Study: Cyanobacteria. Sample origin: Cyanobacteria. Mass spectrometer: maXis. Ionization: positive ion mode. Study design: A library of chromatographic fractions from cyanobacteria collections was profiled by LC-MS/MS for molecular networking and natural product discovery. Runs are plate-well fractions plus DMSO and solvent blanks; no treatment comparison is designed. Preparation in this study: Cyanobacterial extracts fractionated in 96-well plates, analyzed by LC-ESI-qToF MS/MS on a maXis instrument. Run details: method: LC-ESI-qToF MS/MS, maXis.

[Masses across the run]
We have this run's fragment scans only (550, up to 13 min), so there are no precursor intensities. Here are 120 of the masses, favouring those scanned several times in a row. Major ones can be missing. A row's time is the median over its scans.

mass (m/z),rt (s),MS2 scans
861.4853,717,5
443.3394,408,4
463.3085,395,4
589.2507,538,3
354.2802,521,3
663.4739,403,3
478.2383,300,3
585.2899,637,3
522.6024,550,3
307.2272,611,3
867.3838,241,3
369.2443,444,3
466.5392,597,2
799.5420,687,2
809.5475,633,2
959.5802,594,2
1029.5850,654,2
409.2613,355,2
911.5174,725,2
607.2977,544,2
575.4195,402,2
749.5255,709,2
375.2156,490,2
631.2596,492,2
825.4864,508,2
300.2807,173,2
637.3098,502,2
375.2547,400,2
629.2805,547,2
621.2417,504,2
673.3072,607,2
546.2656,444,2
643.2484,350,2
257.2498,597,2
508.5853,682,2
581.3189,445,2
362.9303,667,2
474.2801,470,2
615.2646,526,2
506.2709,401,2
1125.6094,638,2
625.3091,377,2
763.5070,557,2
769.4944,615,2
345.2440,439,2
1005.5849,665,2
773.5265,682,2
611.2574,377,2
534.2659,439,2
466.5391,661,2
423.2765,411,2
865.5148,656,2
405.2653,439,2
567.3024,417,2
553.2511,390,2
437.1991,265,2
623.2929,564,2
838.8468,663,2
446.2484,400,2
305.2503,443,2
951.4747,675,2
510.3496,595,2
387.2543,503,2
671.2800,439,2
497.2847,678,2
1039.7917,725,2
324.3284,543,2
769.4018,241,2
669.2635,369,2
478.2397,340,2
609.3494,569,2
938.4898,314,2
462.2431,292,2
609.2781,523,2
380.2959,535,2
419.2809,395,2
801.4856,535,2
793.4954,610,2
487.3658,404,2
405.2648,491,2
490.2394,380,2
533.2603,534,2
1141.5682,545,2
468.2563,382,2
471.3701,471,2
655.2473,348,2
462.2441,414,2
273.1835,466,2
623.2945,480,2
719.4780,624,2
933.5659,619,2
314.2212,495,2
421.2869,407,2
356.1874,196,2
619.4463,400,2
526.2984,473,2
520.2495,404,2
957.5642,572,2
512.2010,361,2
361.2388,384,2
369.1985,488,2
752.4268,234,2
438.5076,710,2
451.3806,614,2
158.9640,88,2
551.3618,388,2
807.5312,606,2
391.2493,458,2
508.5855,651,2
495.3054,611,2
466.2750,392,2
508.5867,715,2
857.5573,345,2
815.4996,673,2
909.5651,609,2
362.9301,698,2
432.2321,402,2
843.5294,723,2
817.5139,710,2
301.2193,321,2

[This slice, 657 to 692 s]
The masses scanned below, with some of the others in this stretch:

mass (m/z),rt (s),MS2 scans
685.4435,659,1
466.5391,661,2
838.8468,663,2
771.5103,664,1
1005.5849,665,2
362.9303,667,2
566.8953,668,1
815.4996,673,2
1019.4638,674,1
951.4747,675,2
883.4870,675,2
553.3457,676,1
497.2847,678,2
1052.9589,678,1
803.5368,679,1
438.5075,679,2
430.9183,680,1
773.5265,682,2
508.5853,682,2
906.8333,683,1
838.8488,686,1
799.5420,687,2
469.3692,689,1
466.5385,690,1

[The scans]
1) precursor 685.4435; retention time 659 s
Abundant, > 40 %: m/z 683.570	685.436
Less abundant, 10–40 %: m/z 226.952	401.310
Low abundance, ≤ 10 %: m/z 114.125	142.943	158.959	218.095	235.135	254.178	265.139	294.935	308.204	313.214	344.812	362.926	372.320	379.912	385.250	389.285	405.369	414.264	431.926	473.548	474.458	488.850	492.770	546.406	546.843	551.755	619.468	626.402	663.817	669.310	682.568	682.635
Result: Ion formula probably C42H63NaO4P+. Another ion of the same compound would help confirm this.

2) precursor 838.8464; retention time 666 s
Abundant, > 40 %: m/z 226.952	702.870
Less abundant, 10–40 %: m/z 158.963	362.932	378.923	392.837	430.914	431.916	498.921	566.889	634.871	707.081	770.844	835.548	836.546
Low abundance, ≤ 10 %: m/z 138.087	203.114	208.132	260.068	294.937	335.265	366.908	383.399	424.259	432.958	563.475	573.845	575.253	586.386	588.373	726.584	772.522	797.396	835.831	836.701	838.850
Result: Likely salt cluster ion: C12H8O20F6Na11+. This scan alone may not settle the call. Estimated probability 0.86.

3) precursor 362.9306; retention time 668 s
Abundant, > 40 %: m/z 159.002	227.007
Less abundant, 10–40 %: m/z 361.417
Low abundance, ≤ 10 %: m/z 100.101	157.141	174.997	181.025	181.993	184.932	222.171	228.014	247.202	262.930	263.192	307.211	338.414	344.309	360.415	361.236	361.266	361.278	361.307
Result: Reads as inorganic or metal-containing ion. This scan alone may not settle the call. Estimated probability 0.78.

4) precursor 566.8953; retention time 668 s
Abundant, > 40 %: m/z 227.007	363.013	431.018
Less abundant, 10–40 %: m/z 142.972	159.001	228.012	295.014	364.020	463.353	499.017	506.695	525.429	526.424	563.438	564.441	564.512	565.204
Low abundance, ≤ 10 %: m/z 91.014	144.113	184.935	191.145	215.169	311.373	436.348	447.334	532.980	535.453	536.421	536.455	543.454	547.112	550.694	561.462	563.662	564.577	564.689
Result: Reads as inorganic or metal-containing ion. This scan alone may not settle the call. Estimated probability 0.63.

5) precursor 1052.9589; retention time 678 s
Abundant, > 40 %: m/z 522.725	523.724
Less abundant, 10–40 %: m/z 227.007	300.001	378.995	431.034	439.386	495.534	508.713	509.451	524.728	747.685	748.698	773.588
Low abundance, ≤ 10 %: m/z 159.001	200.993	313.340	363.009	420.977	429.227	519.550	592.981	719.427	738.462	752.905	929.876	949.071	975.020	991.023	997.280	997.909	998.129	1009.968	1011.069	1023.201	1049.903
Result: Ion formula probably C68H126NO6+. Much of the strong signal is not assigned to this ion.

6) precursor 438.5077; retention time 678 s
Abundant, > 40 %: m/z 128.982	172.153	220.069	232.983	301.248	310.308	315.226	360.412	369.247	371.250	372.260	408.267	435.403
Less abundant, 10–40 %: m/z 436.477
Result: Ion formula probably C30H64N+. This scan alone may not settle the call. Much of the strong signal is not assigned to this ion.

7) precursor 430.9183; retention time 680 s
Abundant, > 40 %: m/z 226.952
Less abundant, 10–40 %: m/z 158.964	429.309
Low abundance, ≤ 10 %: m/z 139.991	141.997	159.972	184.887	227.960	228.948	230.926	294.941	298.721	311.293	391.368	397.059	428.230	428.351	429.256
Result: Reads as inorganic or metal-containing ion. Estimated probability 0.80.

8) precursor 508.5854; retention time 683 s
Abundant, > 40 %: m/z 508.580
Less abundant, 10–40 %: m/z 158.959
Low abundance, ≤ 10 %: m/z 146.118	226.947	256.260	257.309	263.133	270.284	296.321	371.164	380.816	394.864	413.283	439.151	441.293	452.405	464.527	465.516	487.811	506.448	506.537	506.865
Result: Ion formula probably C35H74N+. This scan alone may not settle the call.

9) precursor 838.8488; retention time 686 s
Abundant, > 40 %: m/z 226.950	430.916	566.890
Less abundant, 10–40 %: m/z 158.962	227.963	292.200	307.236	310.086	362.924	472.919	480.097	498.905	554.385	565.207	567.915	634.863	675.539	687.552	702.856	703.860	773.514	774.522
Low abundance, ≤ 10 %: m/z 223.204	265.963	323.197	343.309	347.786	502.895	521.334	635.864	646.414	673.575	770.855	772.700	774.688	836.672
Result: Likely salt cluster ion: C12H8O20F6Na11+. This scan alone may not settle the call. Estimated probability 0.85.

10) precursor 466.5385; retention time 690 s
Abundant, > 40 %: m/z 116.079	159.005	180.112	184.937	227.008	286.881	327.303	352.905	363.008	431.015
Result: Ion formula probably C32H68N+. This scan alone may not settle the call. Much of the strong signal is not assigned to this ion.

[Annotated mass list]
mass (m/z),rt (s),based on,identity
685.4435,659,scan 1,tentatively C42H63NaO4P+
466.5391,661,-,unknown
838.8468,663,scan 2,probably a salt cluster ion
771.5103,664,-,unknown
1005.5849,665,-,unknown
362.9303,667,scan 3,probably an inorganic or metal-containing ion
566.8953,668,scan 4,probably an inorganic or metal-containing ion
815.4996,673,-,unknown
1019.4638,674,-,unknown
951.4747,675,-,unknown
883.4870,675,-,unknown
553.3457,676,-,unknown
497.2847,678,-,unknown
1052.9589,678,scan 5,tentatively C68H126NO6+ (the spectrum may be mixed)
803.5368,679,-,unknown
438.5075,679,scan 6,tentatively C30H64N+ (the spectrum may be mixed)
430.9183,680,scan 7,probably an inorganic or metal-containing ion
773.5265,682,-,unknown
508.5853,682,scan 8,tentatively C35H74N+
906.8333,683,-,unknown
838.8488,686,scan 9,probably a salt cluster ion
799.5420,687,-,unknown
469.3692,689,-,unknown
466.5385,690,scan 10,tentatively C32H68N+ (the spectrum may be mixed)